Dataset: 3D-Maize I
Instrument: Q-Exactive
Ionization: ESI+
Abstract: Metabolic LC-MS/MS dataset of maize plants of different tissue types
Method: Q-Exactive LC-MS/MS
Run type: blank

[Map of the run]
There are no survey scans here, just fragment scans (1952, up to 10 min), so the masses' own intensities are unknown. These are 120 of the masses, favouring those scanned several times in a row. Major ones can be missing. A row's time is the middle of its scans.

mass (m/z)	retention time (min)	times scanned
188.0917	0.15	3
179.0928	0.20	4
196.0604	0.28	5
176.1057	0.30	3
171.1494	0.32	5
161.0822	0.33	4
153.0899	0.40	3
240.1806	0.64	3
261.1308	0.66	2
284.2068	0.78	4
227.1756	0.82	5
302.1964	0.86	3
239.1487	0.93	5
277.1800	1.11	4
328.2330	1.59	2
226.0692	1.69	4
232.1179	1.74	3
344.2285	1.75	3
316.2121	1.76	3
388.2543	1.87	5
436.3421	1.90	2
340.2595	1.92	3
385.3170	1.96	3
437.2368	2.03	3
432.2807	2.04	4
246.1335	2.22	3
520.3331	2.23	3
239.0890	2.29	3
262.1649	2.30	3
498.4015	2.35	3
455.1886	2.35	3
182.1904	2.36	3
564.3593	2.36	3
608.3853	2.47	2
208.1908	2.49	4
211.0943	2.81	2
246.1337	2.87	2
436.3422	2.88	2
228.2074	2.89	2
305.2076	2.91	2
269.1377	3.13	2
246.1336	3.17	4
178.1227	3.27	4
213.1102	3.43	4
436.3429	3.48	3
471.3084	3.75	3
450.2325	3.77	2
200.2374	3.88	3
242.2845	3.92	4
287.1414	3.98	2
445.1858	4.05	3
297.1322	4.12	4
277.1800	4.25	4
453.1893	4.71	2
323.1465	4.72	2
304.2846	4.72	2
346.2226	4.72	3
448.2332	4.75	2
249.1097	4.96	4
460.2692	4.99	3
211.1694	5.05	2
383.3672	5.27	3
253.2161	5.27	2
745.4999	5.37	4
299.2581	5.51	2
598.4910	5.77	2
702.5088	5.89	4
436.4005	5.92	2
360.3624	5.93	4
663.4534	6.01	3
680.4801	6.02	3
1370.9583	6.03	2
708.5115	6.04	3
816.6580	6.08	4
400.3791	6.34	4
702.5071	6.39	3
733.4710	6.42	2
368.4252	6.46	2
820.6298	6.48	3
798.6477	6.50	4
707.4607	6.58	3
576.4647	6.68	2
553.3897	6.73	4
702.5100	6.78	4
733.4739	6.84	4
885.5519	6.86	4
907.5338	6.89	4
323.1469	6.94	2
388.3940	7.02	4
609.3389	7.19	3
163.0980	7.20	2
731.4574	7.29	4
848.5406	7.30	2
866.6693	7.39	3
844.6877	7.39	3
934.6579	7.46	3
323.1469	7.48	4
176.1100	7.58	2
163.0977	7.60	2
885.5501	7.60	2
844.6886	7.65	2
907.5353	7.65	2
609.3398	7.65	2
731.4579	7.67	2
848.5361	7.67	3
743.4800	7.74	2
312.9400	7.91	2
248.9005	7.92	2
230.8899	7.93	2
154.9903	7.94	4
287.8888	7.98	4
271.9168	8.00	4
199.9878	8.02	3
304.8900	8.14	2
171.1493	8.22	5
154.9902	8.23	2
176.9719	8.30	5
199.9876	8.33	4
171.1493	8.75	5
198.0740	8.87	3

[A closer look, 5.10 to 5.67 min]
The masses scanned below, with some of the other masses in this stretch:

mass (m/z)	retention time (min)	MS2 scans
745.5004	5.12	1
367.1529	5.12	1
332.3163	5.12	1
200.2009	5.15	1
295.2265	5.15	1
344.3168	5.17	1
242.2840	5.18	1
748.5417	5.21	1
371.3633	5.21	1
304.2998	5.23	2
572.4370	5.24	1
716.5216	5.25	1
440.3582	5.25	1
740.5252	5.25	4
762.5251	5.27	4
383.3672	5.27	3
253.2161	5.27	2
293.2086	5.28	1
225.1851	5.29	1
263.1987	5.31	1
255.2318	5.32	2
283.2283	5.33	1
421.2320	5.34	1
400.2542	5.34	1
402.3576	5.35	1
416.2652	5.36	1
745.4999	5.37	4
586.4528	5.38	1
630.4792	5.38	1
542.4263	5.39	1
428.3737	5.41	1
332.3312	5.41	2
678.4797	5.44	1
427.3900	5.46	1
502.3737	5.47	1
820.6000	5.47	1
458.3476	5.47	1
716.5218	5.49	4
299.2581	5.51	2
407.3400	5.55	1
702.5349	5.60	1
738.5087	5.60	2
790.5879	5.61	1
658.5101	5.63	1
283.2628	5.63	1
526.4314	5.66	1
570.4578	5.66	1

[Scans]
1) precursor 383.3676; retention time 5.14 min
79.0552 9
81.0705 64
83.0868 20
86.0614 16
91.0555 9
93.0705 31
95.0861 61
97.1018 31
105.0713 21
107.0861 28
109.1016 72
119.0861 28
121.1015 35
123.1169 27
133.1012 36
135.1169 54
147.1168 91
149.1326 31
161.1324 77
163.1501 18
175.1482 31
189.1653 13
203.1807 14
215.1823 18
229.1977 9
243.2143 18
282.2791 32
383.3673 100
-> The ion is C28H47+. Likely class: Steroids and steroid derivatives.
Peaks:
79.0552 = C6H7+
81.0705 = C6H9+
91.0555 = C7H7+
93.0705 = C7H9+
95.0861 = C7H11+
97.1018 = C7H13+
107.0861 = C8H11+
109.1016 = C8H13+
119.0861 = C9H11+
121.1015 = C9H13+
123.1169 = C9H15+
133.1012 = C10H13+
135.1169 = C10H15+
147.1168 = C11H15+
149.1326 = C11H17+
161.1324 = C12H17+
175.1482 = C13H19+
189.1653 = C14H21+
203.1807 = C15H23+
383.3673 = C28H47+ (precursor)
Possible structures (probability):
0.26 Campesterol, CC(C)C(C)CCC(C)C1CCC2C3CC=C4CC(O)CCC4(C)C3CCC12C as [M+H-H2O]+
0.04 6alpha-hydroxycampestanol, CC(C)C(C)CCC(C)C1CCC2C3CC(O)C4CC(O)CCC4(C)C3CCC12C as [M+H-2H2O]+
0.70 something else

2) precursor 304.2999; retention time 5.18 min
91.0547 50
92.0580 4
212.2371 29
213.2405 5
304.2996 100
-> Benzododecinium, CCCCCCCCCCCC[N+](C)(C)Cc1ccccc1 or a close isomer (C21H38N, [M]+).
Peaks:
91.0547 = C7H7+
212.2371 = C14H30N+ (C7H8 lost)
304.2996 = C21H38N+ (precursor)

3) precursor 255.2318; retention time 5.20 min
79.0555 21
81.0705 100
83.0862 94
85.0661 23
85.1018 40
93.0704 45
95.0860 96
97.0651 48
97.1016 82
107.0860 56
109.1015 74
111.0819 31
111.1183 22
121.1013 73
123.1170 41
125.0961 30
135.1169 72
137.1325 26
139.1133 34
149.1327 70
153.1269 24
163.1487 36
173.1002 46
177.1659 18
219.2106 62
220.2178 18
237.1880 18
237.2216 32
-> The ion is C16H31O2+.
Peaks:
81.0705 = C6H9+
83.0862 = C6H11+
85.1018 = C6H13+
93.0704 = C7H9+
95.0860 = C7H11+
97.0651 = C6H9O+
97.1016 = C7H13+
107.0860 = C8H11+
109.1015 = C8H13+
121.1013 = C9H13+
123.1170 = C9H15+
125.0961 = C8H13O+
135.1169 = C10H15+
137.1325 = C10H17+
153.1269 = C10H17O+
219.2106 = C16H27+ (2 H2O lost)
237.2216 = C16H29O+ (H2O lost)

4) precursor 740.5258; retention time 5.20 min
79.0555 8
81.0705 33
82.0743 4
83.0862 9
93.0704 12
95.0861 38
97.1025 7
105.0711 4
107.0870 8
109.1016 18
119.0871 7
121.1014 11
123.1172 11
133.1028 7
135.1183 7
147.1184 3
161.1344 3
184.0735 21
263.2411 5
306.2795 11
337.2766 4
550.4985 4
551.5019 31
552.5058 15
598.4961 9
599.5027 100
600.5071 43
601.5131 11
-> The ion is C41H75NO8P+. Likely class: Glycerophospholipids.
Peaks:
79.0555 = C6H7+
81.0705 = C6H9+
83.0862 = C6H11+
93.0704 = C7H9+
95.0861 = C7H11+
105.0711 = C8H9+
109.1016 = C8H13+
121.1014 = C9H13+
123.1172 = C9H15+
184.0735 = C5H15NO4P+
306.2795 = C20H36NO+
598.4961 = C35H69NO4P+
599.5027 = C39H67O4+

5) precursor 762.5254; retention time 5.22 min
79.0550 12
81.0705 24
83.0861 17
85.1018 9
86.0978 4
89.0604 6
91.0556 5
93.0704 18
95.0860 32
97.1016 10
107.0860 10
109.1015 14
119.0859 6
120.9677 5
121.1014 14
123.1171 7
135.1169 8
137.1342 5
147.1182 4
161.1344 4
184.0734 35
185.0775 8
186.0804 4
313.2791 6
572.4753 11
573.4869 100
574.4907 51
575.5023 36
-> Best ion formula, uncertain: C38H78NNaO10P+. Another ion of the same compound would help confirm this.
Peaks:
79.0550 = C6H7+
81.0705 = C6H9+
83.0861 = C6H11+
85.1018 = C6H13+
93.0704 = C7H9+
95.0860 = C7H11+
97.1016 = C7H13+
107.0860 = C8H11+
109.1015 = C8H13+
119.0859 = C9H11+
121.1014 = C9H13+
123.1171 = C9H15+
135.1169 = C10H15+
575.5023 = C35H68NaO4+

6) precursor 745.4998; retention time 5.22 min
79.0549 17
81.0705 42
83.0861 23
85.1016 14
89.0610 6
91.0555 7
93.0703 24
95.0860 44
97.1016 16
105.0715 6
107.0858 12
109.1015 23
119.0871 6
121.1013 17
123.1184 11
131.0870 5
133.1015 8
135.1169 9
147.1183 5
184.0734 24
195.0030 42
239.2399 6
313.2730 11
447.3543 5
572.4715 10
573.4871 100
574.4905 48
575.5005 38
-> Ion C40H74O10P+, likely [M+H]+ of C40H73O10P; structure open. Likely class: Glycerophospholipids.
Peaks:
79.0549 = C6H7+
81.0705 = C6H9+
83.0861 = C6H11+
85.1016 = C6H13+
93.0703 = C7H9+
95.0860 = C7H11+
97.1016 = C7H13+
107.0858 = C8H11+
109.1015 = C8H13+
121.1013 = C9H13+
133.1015 = C10H13+
135.1169 = C10H15+
573.4871 = C37H65O4+

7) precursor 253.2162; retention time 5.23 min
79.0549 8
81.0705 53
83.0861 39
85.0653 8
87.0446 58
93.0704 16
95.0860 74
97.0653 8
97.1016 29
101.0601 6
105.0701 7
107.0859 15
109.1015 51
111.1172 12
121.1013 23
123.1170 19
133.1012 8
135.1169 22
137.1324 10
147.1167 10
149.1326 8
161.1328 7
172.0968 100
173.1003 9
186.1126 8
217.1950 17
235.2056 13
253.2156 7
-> The ion is C16H29O2+.
Peaks:
79.0549 = C6H7+
81.0705 = C6H9+
83.0861 = C6H11+
85.0653 = C5H9O+
87.0446 = C4H7O2+
93.0704 = C7H9+
95.0860 = C7H11+
97.0653 = C6H9O+
97.1016 = C7H13+
101.0601 = C5H9O2+
105.0701 = C8H9+
107.0859 = C8H11+
109.1015 = C8H13+
111.1172 = C8H15+
121.1013 = C9H13+
123.1170 = C9H15+
133.1012 = C10H13+
135.1169 = C10H15+
137.1324 = C10H17+
149.1326 = C11H17+
217.1950 = C16H25+ (2 H2O lost)
235.2056 = C16H27O+ (H2O lost)
253.2156 = C16H29O2+ (precursor)

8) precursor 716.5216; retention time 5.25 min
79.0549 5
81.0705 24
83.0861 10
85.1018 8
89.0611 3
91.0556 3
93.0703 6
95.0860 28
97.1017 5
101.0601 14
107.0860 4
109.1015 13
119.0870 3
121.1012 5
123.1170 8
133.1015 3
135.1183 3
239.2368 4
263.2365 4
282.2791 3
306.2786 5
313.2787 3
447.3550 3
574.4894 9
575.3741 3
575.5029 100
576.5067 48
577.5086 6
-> Lipid: PE 34:2 (C39H74NO8P, [M+H]+).
Peaks:
79.0549 = C6H7+
81.0705 = C6H9+
83.0861 = C6H11+
85.1018 = C6H13+
93.0703 = C7H9+
95.0860 = C7H11+
97.1017 = C7H13+
101.0601 = C5H9O2+
107.0860 = C8H11+
109.1015 = C8H13+
121.1012 = C9H13+
123.1170 = C9H15+
239.2368 = C16H31O+
575.5029 = C37H67O4+

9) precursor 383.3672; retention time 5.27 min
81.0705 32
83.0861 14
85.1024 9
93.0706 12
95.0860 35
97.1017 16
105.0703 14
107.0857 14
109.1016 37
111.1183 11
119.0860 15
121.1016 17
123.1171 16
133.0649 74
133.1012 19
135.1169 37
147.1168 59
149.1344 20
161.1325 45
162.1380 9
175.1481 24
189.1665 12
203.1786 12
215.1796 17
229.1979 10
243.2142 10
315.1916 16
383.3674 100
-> The ion is C28H47+.
Peaks:
81.0705 = C6H9+
83.0861 = C6H11+
85.1024 = C6H13+
93.0706 = C7H9+
95.0860 = C7H11+
97.1017 = C7H13+
105.0703 = C8H9+
107.0857 = C8H11+
109.1016 = C8H13+
119.0860 = C9H11+
121.1016 = C9H13+
123.1171 = C9H15+
133.1012 = C10H13+
135.1169 = C10H15+
147.1168 = C11H15+
161.1325 = C12H17+
175.1481 = C13H19+
215.1796 = C16H23+
383.3674 = C28H47+ (precursor)
Possible structures (probability):
0.11 Campesterol, CC(C)C(C)CCC(C)C1CCC2C3CC=C4CC(O)CCC4(C)C3CCC12C as [M+H-H2O]+
0.05 6alpha-hydroxycampestanol, CC(C)C(C)CCC(C)C1CCC2C3CC(O)C4CC(O)CCC4(C)C3CCC12C as [M+H-2H2O]+
0.04 CC1=CCC2(C)C(=CCC3C2CCC2(C)C(C(C)CCCC(C)C)CCC32)C1 as [M+H]+
0.80 something else

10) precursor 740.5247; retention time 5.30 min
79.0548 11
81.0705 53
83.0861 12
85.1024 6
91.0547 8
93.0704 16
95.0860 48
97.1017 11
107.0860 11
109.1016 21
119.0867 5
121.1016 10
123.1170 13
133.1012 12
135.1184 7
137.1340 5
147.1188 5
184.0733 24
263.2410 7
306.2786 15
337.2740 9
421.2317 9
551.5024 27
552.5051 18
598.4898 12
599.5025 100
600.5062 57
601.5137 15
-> The ion is C41H75NO8P+.
Peaks:
79.0548 = C6H7+
81.0705 = C6H9+
83.0861 = C6H11+
85.1024 = C6H13+
91.0547 = C7H7+
93.0704 = C7H9+
95.0860 = C7H11+
97.1017 = C7H13+
107.0860 = C8H11+
109.1016 = C8H13+
119.0867 = C9H11+
121.1016 = C9H13+
123.1170 = C9H15+
133.1012 = C10H13+
184.0733 = C5H15NO4P+
337.2740 = C21H37O3+

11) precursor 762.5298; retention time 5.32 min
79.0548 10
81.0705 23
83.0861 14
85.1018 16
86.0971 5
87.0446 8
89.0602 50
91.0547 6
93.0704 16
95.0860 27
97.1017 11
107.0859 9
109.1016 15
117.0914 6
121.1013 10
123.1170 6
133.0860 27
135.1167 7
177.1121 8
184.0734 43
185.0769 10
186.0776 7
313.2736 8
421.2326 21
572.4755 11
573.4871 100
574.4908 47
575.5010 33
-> Best ion formula, uncertain: C40H77NO10P+. Another ion of the same compound would help confirm this.
Peaks:
79.0548 = C6H7+
81.0705 = C6H9+
83.0861 = C6H11+
85.1018 = C6H13+
87.0446 = C4H7O2+
91.0547 = C7H7+
93.0704 = C7H9+
95.0860 = C7H11+
97.1017 = C7H13+
107.0859 = C8H11+
109.1016 = C8H13+
117.0914 = C6H13O2+
121.1013 = C9H13+
123.1170 = C9H15+
135.1167 = C10H15+
184.0734 = C5H15NO4P+
313.2736 = C19H37O3+
573.4871 = C37H65O4+

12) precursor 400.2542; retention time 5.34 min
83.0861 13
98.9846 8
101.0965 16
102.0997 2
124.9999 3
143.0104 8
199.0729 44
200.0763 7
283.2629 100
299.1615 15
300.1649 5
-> Best ion formula, uncertain: C18H40O7P+. The selected precursor is its M+1 isotope peak.

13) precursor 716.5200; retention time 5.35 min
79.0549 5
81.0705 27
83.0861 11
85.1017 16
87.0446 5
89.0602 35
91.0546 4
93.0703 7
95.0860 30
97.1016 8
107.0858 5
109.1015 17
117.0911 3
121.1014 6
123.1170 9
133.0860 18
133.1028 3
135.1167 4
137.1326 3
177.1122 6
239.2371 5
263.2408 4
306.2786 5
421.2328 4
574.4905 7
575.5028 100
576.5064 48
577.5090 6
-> Fragments are those of a phosphatidylethanolamine. Mass fits PE 34:2, C39H74NO8P, as [M+H]+.
Peaks:
79.0549 = C6H7+
81.0705 = C6H9+
83.0861 = C6H11+
85.1017 = C6H13+
87.0446 = C4H7O2+
93.0703 = C7H9+
95.0860 = C7H11+
97.1016 = C7H13+
107.0858 = C8H11+
109.1015 = C8H13+
121.1014 = C9H13+
123.1170 = C9H15+
239.2371 = C16H31O+
575.5028 = C37H67O4+

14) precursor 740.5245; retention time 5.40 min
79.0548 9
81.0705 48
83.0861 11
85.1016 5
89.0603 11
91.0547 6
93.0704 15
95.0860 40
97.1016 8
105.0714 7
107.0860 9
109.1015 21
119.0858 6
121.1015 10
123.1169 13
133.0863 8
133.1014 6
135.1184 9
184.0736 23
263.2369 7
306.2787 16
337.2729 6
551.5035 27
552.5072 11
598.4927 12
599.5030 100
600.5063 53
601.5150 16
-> The ion is C41H75NO8P+. Likely class: Glycerophospholipids.
Peaks:
79.0548 = C6H7+
81.0705 = C6H9+
83.0861 = C6H11+
85.1016 = C6H13+
91.0547 = C7H7+
93.0704 = C7H9+
95.0860 = C7H11+
97.1016 = C7H13+
107.0860 = C8H11+
109.1015 = C8H13+
119.0858 = C9H11+
121.1015 = C9H13+
123.1169 = C9H15+
133.1014 = C10H13+
184.0736 = C5H15NO4P+
263.2369 = C18H31O+
306.2787 = C20H36NO+
551.5035 = C35H67O4+
599.5030 = C39H67O4+

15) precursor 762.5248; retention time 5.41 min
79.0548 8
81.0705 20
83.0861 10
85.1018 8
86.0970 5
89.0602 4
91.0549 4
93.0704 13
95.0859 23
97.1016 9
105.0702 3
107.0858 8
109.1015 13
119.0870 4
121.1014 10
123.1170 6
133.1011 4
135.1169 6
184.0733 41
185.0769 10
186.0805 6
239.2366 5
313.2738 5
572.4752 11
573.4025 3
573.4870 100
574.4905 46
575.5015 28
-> Best ion formula, uncertain: C40H77NO10P+. A better scan would help confirm this.
Peaks:
79.0548 = C6H7+
81.0705 = C6H9+
83.0861 = C6H11+
85.1018 = C6H13+
91.0549 = C7H7+
93.0704 = C7H9+
95.0859 = C7H11+
97.1016 = C7H13+
107.0858 = C8H11+
109.1015 = C8H13+
121.1014 = C9H13+
123.1170 = C9H15+
133.1011 = C10H13+
135.1169 = C10H15+
184.0733 = C5H15NO4P+
313.2738 = C19H37O3+
573.4870 = C37H65O4+

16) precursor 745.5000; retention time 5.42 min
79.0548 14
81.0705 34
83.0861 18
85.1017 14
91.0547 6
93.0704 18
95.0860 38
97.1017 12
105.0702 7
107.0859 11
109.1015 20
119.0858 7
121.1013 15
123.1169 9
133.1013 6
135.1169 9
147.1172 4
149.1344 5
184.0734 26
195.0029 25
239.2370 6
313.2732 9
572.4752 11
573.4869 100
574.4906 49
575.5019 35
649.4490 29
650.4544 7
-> The ion is C40H74O10P+. A better scan would help confirm this.
Peaks:
79.0548 = C6H7+
81.0705 = C6H9+
83.0861 = C6H11+
85.1017 = C6H13+
91.0547 = C7H7+
93.0704 = C7H9+
95.0860 = C7H11+
97.1017 = C7H13+
105.0702 = C8H9+
107.0859 = C8H11+
109.1015 = C8H13+
119.0858 = C9H11+
121.1013 = C9H13+
123.1169 = C9H15+
133.1013 = C10H13+
135.1169 = C10H15+
147.1172 = C11H15+
239.2370 = C16H31O+

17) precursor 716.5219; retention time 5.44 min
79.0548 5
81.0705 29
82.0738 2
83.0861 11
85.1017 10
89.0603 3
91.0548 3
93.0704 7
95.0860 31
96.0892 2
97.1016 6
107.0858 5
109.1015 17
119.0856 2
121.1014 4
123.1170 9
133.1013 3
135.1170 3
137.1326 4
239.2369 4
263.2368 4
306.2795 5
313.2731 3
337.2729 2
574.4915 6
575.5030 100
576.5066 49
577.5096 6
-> Lipid: PE 34:2 (C39H74NO8P, [M+H]+). Only the total of carbons and double bonds is known.
Peaks:
79.0548 = C6H7+
81.0705 = C6H9+
83.0861 = C6H11+
85.1017 = C6H13+
93.0704 = C7H9+
95.0860 = C7H11+
97.1016 = C7H13+
107.0858 = C8H11+
109.1015 = C8H13+
121.1014 = C9H13+
123.1170 = C9H15+
137.1326 = C10H17+
306.2795 = C20H36NO+
575.5030 = C37H67O4+

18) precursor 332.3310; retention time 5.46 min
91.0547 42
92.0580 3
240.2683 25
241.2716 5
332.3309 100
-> Benzyl-dimethyl-tetradecylammonium, CCCCCCCCCCCCCC[N+](C)(C)Cc1ccccc1 or a close isomer (C23H42N, [M]+).
Peaks:
91.0547 = C7H7+
240.2683 = C16H34N+ (C7H8 lost)
332.3309 = C23H42N+ (precursor)

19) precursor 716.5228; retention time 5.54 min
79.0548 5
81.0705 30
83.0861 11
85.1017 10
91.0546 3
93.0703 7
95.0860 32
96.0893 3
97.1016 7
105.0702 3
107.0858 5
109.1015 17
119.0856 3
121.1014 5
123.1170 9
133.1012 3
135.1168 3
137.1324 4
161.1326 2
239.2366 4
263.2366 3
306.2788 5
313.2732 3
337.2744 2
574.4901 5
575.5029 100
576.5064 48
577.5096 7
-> Level 3: PE 34:2 | C39H74NO8P | [M+H]+.
Peaks:
79.0548 = C6H7+
81.0705 = C6H9+
83.0861 = C6H11+
85.1017 = C6H13+
93.0703 = C7H9+
95.0860 = C7H11+
97.1016 = C7H13+
107.0858 = C8H11+
109.1015 = C8H13+
121.1014 = C9H13+
123.1170 = C9H15+
306.2788 = C20H36NO+
575.5029 = C37H67O4+

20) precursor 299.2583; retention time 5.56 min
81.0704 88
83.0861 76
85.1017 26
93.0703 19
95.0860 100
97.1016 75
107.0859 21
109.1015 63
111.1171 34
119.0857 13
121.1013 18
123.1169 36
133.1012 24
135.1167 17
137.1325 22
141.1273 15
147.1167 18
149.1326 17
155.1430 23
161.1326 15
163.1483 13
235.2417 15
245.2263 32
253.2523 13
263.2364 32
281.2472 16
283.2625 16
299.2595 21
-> The ion is C18H35O3+.
Peaks:
81.0704 = C6H9+
83.0861 = C6H11+
85.1017 = C6H13+
93.0703 = C7H9+
95.0860 = C7H11+
97.1016 = C7H13+
107.0859 = C8H11+
109.1015 = C8H13+
111.1171 = C8H15+
119.0857 = C9H11+
121.1013 = C9H13+
123.1169 = C9H15+
133.1012 = C10H13+
135.1167 = C10H15+
137.1325 = C10H17+
141.1273 = C9H17O+
147.1167 = C11H15+
149.1326 = C11H17+
155.1430 = C10H19O+
161.1326 = C12H17+
163.1483 = C12H19+
245.2263 = C18H29+ (3 H2O lost)
253.2523 = C17H33O+ (CH2O2 lost)
281.2472 = C18H33O2+ (H2O lost)
299.2595 = C18H35O3+ (precursor)

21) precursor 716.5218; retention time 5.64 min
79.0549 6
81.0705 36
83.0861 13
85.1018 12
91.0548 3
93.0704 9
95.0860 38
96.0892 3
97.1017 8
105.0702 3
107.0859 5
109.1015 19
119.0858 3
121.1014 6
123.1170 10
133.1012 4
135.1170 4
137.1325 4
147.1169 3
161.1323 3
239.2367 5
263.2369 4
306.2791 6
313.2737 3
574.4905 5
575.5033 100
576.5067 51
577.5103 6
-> phosphatidylethanolamine; PE 34:2; C39H74NO8P; [M+H]+.
Peaks:
79.0549 = C6H7+
81.0705 = C6H9+
83.0861 = C6H11+
85.1018 = C6H13+
93.0704 = C7H9+
95.0860 = C7H11+
97.1017 = C7H13+
107.0859 = C8H11+
109.1015 = C8H13+
121.1014 = C9H13+
123.1170 = C9H15+
133.1012 = C10H13+
135.1170 = C10H15+
137.1325 = C10H17+
239.2367 = C16H31O+
306.2791 = C20H36NO+
575.5033 = C37H67O4+

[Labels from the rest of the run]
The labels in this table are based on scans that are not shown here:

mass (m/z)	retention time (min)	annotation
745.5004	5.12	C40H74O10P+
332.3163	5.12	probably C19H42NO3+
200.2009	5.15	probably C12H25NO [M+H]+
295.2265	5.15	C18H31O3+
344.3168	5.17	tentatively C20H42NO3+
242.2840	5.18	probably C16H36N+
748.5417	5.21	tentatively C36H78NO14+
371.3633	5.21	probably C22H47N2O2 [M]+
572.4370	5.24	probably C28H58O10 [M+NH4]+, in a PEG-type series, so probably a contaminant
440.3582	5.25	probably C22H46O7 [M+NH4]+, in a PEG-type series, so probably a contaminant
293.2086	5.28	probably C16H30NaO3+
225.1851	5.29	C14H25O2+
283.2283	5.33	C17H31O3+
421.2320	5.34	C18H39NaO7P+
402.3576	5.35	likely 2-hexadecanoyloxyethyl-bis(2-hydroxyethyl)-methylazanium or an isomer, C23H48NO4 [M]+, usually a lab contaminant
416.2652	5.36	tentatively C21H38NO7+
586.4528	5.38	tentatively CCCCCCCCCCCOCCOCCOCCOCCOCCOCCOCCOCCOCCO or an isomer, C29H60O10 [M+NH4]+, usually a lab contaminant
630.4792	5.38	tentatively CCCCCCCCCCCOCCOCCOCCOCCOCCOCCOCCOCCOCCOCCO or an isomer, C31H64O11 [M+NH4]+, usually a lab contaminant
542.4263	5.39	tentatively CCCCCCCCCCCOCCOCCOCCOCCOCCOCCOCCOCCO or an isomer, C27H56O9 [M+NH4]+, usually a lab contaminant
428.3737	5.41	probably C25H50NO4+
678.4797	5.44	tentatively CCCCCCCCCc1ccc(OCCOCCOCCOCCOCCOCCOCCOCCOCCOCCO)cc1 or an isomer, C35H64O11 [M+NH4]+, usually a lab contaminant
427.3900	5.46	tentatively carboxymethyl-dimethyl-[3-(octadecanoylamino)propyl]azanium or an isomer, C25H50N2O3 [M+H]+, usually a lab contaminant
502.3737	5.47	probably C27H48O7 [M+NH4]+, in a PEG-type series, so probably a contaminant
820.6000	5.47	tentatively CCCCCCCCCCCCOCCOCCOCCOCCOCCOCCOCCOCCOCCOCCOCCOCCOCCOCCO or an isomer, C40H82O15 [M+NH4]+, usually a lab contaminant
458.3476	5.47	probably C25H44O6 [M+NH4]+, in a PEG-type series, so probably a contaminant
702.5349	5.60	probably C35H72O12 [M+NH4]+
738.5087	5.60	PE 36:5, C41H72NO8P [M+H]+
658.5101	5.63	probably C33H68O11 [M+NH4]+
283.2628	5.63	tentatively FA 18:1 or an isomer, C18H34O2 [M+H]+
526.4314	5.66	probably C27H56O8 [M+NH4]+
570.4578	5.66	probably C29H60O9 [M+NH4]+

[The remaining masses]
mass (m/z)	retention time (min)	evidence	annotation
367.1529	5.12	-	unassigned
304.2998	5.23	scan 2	Benzododecinium or an isomer, C21H38N [M]+, usually a lab contaminant
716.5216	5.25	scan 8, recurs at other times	PE 34:2, C39H74NO8P [M+H]+ (perhaps background, or a peak's tail)
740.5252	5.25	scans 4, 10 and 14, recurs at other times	C41H75NO8P+ (perhaps background, or a peak's tail)
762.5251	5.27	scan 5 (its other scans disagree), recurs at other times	tentatively C38H78NNaO10P+ (perhaps background, or a peak's tail)
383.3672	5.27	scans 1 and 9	C28H47+
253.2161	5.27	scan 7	C16H29O2+
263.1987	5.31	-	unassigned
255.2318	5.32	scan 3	C16H31O2+
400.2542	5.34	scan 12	perhaps an isotope peak of C18H40O7P+
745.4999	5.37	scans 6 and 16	probably C40H73O10P [M+H]+
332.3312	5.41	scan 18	Benzyl-dimethyl-tetradecylammonium or an isomer, C23H42N [M]+, usually a lab contaminant
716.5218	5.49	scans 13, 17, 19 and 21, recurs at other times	PE 34:2, C39H74NO8P [M+H]+ (perhaps background, or a peak's tail)
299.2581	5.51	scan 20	C18H35O3+
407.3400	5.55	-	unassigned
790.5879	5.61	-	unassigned